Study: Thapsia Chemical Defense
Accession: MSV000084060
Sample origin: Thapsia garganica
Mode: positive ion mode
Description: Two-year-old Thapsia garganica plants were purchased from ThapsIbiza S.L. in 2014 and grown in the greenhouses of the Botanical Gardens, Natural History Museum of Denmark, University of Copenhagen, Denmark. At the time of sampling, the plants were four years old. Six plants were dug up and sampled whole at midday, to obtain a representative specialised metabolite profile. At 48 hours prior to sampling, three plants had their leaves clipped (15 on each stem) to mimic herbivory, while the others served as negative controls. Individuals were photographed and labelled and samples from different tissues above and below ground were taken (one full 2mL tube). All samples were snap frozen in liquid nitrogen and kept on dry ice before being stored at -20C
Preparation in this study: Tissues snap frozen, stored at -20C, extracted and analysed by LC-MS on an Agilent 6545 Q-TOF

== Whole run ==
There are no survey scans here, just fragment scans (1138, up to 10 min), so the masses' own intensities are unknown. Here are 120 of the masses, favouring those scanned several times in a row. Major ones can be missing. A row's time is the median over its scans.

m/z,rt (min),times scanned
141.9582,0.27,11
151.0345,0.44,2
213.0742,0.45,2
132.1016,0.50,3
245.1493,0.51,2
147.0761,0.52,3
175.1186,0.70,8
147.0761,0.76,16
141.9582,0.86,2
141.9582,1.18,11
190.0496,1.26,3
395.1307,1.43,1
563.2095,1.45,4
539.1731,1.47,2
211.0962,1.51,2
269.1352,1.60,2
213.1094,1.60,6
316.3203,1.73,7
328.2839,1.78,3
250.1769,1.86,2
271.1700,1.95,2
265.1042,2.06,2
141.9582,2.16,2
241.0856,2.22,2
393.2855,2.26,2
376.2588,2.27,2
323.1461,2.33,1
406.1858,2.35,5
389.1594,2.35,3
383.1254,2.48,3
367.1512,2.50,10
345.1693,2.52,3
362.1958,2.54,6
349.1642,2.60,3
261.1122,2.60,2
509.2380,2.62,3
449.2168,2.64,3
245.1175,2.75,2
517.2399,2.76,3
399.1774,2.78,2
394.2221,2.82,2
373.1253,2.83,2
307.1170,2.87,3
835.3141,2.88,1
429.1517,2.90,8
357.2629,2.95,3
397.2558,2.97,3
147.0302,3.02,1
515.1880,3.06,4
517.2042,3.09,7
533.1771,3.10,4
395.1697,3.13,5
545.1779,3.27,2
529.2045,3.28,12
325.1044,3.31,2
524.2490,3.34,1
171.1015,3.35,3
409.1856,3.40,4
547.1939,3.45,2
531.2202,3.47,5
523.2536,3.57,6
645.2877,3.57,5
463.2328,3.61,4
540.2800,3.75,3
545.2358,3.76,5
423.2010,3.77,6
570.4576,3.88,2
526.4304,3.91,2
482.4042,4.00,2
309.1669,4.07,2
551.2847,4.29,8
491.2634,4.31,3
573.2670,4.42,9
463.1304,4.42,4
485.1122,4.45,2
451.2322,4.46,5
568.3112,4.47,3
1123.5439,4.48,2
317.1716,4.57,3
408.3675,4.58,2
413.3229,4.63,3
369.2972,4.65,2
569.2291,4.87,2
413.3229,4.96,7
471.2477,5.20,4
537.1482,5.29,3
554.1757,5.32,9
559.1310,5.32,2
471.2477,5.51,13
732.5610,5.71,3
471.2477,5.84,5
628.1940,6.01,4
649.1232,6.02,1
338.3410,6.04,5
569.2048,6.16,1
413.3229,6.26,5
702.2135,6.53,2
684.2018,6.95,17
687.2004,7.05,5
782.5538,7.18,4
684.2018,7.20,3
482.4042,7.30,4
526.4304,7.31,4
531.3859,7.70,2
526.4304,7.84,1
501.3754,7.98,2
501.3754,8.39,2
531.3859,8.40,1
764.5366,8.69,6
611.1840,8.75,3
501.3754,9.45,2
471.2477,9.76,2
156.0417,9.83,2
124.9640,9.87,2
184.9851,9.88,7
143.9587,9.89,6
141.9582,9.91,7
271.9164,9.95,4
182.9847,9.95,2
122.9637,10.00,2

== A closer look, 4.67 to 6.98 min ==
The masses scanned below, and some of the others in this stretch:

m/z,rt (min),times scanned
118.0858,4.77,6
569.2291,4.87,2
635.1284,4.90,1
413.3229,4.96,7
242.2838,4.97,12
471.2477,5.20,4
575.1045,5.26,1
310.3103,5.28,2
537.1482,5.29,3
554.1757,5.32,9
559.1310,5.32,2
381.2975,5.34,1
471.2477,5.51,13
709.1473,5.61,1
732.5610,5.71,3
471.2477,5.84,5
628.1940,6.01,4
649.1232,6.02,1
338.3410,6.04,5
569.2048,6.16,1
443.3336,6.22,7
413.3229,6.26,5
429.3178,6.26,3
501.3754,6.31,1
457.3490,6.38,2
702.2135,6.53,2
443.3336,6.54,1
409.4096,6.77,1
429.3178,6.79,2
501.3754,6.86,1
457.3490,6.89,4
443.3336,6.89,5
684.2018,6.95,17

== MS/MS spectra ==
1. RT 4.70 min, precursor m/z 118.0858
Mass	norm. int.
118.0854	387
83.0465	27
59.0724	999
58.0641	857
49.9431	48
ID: Ion formula C5H12NO2+; adduct and structure open.
Fragment ions:
  58.0641 C3H8N+
  118.0854 C5H12NO2+ (precursor)

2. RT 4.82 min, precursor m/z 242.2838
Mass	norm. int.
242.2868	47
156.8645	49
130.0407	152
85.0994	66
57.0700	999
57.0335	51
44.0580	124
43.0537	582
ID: Ion formula C16H36N+; adduct and structure open. Class: Organonitrogen compounds.
Fragment ions:
  43.0537 C3H7+
  57.0700 C4H9+

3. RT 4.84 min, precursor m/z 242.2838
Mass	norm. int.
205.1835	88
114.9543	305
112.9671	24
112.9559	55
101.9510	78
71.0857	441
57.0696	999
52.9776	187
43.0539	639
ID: Ion formula C16H36N+; adduct and structure open. Class: Organonitrogen compounds.
Fragment ions:
  43.0539 C3H7+
  57.0696 C4H9+
  71.0857 C5H11+

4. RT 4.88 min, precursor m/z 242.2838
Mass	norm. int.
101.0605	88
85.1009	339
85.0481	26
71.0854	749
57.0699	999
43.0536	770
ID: Ion formula C16H36N+; adduct and structure open. Class: Organonitrogen compounds.
Fragment ions:
  43.0536 C3H7+
  57.0699 C4H9+
  71.0854 C5H11+
  85.1009 C6H13+

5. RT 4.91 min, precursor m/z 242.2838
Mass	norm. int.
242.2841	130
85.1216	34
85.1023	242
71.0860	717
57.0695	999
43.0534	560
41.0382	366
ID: Ion formula C16H36N+; adduct and structure open. Class: Organonitrogen compounds.
Fragment ions:
  41.0382 C3H5+
  43.0534 C3H7+
  57.0695 C4H9+
  71.0860 C5H11+
  242.2841 C16H36N+ (precursor)

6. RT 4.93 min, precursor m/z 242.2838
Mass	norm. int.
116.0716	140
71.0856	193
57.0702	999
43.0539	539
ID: Ion formula C16H36N+; adduct and structure open. Class: Organonitrogen compounds.
Fragment ions:
  43.0539 C3H7+
  57.0702 C4H9+
  71.0856 C5H11+

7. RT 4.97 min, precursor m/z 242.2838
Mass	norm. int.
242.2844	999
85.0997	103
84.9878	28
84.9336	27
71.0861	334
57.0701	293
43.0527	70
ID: Ion formula C16H36N+; adduct and structure open. Class: Organonitrogen compounds.
Fragment ions:
  57.0701 C4H9+
  71.0861 C5H11+
  85.0997 C6H13+
  242.2844 C16H36N+ (precursor)

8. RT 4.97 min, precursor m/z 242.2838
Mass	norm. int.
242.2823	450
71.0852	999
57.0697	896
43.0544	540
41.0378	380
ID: Ion formula C16H36N+; adduct and structure open. Class: Organonitrogen compounds.
Fragment ions:
  41.0378 C3H5+
  43.0544 C3H7+
  57.0697 C4H9+
  71.0852 C5H11+
  242.2823 C16H36N+ (precursor)

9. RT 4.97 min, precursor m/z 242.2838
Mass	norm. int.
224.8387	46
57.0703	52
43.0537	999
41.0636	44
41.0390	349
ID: Ion formula C16H36N+; adduct and structure open. Class: Organonitrogen compounds.
Fragment ions:
  41.0390 C3H5+
  43.0537 C3H7+
  57.0703 C4H9+

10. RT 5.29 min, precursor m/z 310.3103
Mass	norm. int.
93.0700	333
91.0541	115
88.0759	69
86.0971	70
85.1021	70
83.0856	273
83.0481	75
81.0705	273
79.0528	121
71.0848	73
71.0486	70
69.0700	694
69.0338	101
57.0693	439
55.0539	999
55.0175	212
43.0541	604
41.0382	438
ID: Ion formula C20H40NO+; adduct and structure open.
Fragment ions:
  41.0382 C3H5+
  43.0541 C3H7+
  55.0175 C3H3O+
  55.0539 C4H7+
  57.0693 C4H9+
  69.0338 C4H5O+
  69.0700 C5H9+
  71.0486 C4H7O+
  71.0848 C5H11+
  79.0528 C6H7+
  81.0705 C6H9+
  83.0481 C5H7O+
  83.0856 C6H11+
  85.1021 C6H13+
  86.0971 C5H12N+
  88.0759 C4H10NO+
  91.0541 C7H7+
  93.0700 C7H9+

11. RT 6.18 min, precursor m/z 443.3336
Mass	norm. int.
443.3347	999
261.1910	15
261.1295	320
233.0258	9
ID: Ion formula probably C23H48NaO6+. Class: Organooxygen compounds.
Fragment ions:
  261.1295 C10H22NaO6+
  443.3347 C23H48NaO6+ (precursor)
Possible structures for C23H48O6 [M+Na]+ (probability):
  2-[2-[2-[2-(2-tridecoxyethoxy)ethoxy]ethoxy]ethoxy]ethanol, CCCCCCCCCCCCCOCCOCCOCCOCCOCCO, p=28%
  CCCCCCCCCC(CCC)OCCOCCOCCOCCOCCO, p=5%
  CC(C)CCCCCCCCCCOCCOCCOCCOCCOCCO, p=5%
  other, p=62%

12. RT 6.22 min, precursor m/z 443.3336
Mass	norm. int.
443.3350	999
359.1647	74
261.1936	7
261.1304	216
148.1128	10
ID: Ion formula probably C23H48NaO6+. Class: Organooxygen compounds.
Fragment ions:
  261.1304 C10H22NaO6+
  443.3350 C23H48NaO6+ (precursor)
Possible structures for C23H48O6 [M+Na]+ (probability):
  2-[2-[2-[2-(2-tridecoxyethoxy)ethoxy]ethoxy]ethoxy]ethanol, CCCCCCCCCCCCCOCCOCCOCCOCCOCCO, p=28%
  CC(C)CCCCCCCCCCOCCOCCOCCOCCOCCO, p=4%
  other, p=68%

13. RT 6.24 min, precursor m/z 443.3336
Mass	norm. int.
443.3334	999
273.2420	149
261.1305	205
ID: Ion formula probably C23H48NaO6+. A better scan would help confirm this.
Fragment ions:
  261.1305 C10H22NaO6+
  273.2420 C16H33O3+
  443.3334 C23H48NaO6+ (precursor)
Possible structures for C23H48O6 [M+Na]+ (probability):
  2-[2-[2-[2-(2-tridecoxyethoxy)ethoxy]ethoxy]ethoxy]ethanol, CCCCCCCCCCCCCOCCOCCOCCOCCOCCO, p=20%
  CCCCCCCCCC(CCC)OCCOCCOCCOCCOCCO, p=4%
  CC(C)CCCCCCCCCCOCCOCCOCCOCCOCCO, p=4%
  other, p=72%

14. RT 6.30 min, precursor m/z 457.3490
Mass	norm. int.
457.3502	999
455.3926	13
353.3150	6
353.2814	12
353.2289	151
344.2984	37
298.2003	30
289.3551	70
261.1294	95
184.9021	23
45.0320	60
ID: Ion formula probably C24H50NaO6+. A better scan would help confirm this.

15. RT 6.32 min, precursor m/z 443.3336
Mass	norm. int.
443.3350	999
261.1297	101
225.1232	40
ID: Ion formula probably C23H48NaO6+. A better scan would help confirm this.
Fragment ions:
  261.1297 C10H22NaO6+
  443.3350 C23H48NaO6+ (precursor)
Possible structures for C23H48O6 [M+Na]+ (probability):
  2-[2-[2-[2-(2-tridecoxyethoxy)ethoxy]ethoxy]ethoxy]ethanol, CCCCCCCCCCCCCOCCOCCOCCOCCOCCO, p=21%
  CC(C)CCCCCCCCCCOCCOCCOCCOCCOCCO, p=4%
  CC(C)CC(C)CCCC(C)CCOCCOCCOCCOCCOCCO, p=3%
  other, p=72%

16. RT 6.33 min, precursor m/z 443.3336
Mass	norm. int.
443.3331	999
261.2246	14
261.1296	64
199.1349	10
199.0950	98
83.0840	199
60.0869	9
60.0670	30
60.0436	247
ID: Ion formula probably C23H48NaO6+. A better scan would help confirm this.

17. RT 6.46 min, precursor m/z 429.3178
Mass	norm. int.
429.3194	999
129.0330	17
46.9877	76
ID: Ion formula probably C22H46NaO6+. A better scan would help confirm this.

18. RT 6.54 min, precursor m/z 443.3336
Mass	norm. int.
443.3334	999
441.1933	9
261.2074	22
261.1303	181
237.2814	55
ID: Ion formula probably C23H48NaO6+. Class: Organooxygen compounds.
Fragment ions:
  261.1303 C10H22NaO6+
  443.3334 C23H48NaO6+ (precursor)
Possible structures for C23H48O6 [M+Na]+ (probability):
  2-[2-[2-[2-(2-tridecoxyethoxy)ethoxy]ethoxy]ethoxy]ethanol, CCCCCCCCCCCCCOCCOCCOCCOCCOCCO, p=28%
  CC(C)CCCCCCCCCCOCCOCCOCCOCCOCCO, p=4%
  other, p=68%

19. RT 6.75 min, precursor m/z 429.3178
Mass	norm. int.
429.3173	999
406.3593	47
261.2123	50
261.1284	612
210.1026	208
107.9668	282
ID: Likely formula C22H46O6 ([M+Na]+, ion C22H46NaO6+). Class: Organooxygen compounds.
Fragment ions:
  261.1284 C10H22NaO6+
  429.3173 C22H46NaO6+ (precursor)
Possible structures for C22H46O6 [M+Na]+ (probability):
  Laureth-5, CCCCCCCCCCCCOCCOCCOCCOCCOCCO, p=21%
  CCCCCCCCCCC(C)OCCOCCOCCOCCOCCO, p=14%
  CCCCCCCCC(C)CCOCCOCCOCCOCCOCCO, p=4%
  other, p=61%

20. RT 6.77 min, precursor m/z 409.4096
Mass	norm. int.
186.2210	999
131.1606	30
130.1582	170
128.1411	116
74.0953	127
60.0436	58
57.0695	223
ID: Low-mass fragments fit 130.1582 C8H20N+, 74.0953 C4H12N+, 60.0436 C2H6NO+, 57.0695 C4H9+. No formula scored well. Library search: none.

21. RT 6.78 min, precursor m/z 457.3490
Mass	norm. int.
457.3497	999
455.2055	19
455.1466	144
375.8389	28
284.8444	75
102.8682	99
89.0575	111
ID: Ion formula probably C24H50NaO6+. A better scan would help confirm this.

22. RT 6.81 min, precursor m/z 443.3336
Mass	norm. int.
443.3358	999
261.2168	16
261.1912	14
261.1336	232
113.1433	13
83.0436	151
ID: Ion formula C23H48NaO6+; adduct and structure open. A better scan would help confirm this.

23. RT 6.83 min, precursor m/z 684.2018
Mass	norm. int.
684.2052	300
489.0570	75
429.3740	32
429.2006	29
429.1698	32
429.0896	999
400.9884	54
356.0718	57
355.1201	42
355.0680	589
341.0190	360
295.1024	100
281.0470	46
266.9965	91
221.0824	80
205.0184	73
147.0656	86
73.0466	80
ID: Likely siloxane background ion.

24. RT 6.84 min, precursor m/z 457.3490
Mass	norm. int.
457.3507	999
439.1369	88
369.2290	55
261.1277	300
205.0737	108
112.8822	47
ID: Ion formula probably C24H50NaO6+. A better scan would help confirm this.

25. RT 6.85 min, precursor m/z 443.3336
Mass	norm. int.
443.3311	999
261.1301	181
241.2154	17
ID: Ion formula C23H48NaO6+; adduct and structure open. A better scan would help confirm this.
Fragment ions:
  241.2154 C15H29O2+
  261.1301 C10H22NaO6+
  443.3311 C23H48NaO6+ (precursor)
Possible structures for C23H48O6 [M+Na]+ (probability):
  2-[2-[2-[2-(2-tridecoxyethoxy)ethoxy]ethoxy]ethoxy]ethanol, CCCCCCCCCCCCCOCCOCCOCCOCCOCCO, p=12%
  CCCCCCCCC(CCCC)OCCOCCOCCOCCOCCO, p=7%
  CCCCCCCC(CCCCC)OCCOCCOCCOCCOCCO, p=5%
  CC(C)CCCCCCCCCCOCCOCCOCCOCCOCCO, p=4%
  CCCCCCCCCC(CCC)OCCOCCOCCOCCOCCO, p=3%
  other, p=69%

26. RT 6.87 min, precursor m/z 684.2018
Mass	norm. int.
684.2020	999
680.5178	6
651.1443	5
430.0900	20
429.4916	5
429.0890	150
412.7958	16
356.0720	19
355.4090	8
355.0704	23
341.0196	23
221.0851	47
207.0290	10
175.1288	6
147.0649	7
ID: Likely siloxane background ion.

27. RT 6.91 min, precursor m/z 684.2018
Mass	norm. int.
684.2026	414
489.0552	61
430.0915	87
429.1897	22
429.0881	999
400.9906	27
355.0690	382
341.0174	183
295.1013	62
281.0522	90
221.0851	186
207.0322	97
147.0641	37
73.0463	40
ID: Likely siloxane background ion.

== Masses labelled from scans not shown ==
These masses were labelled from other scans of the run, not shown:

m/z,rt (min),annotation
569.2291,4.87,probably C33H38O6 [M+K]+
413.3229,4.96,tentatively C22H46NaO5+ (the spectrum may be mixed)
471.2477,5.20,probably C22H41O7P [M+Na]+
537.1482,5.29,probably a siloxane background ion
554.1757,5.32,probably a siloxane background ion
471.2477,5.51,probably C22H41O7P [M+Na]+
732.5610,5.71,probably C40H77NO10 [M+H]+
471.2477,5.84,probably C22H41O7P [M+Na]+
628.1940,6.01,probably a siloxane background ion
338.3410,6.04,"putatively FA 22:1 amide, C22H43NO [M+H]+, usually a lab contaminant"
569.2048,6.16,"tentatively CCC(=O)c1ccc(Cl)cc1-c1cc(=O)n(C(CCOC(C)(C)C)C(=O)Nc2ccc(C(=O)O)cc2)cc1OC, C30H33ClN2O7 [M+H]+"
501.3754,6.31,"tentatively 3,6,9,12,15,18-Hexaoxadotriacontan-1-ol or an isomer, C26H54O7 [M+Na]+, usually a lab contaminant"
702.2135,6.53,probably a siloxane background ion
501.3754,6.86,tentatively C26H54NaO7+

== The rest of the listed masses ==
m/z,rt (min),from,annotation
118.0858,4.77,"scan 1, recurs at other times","C5H12NO2+ (perhaps background, or a peak's tail)"
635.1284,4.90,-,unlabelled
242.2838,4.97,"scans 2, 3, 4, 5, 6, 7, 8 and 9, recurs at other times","C16H36N+ (perhaps background, or a peak's tail)"
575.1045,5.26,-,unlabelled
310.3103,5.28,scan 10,C20H40NO+
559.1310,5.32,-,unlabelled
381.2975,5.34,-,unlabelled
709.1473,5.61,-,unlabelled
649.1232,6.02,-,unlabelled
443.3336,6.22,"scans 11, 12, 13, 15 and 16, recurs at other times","tentatively C23H48NaO6+ (perhaps background, or a peak's tail)"
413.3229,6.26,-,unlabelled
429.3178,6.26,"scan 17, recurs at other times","tentatively C22H46NaO6+ (perhaps background, or a peak's tail)"
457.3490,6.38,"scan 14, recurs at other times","tentatively C24H50NaO6+ (perhaps background, or a peak's tail)"
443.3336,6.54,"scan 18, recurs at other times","tentatively C23H48NaO6+ (perhaps background, or a peak's tail)"
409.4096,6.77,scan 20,unlabelled
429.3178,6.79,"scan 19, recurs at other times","probably C22H46O6 [M+Na]+ (perhaps background, or a peak's tail)"
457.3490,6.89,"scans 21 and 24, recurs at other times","tentatively C24H50NaO6+ (perhaps background, or a peak's tail)"
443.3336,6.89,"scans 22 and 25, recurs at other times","probably C23H48NaO6+ (perhaps background, or a peak's tail)"
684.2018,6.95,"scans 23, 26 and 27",probably a siloxane background ion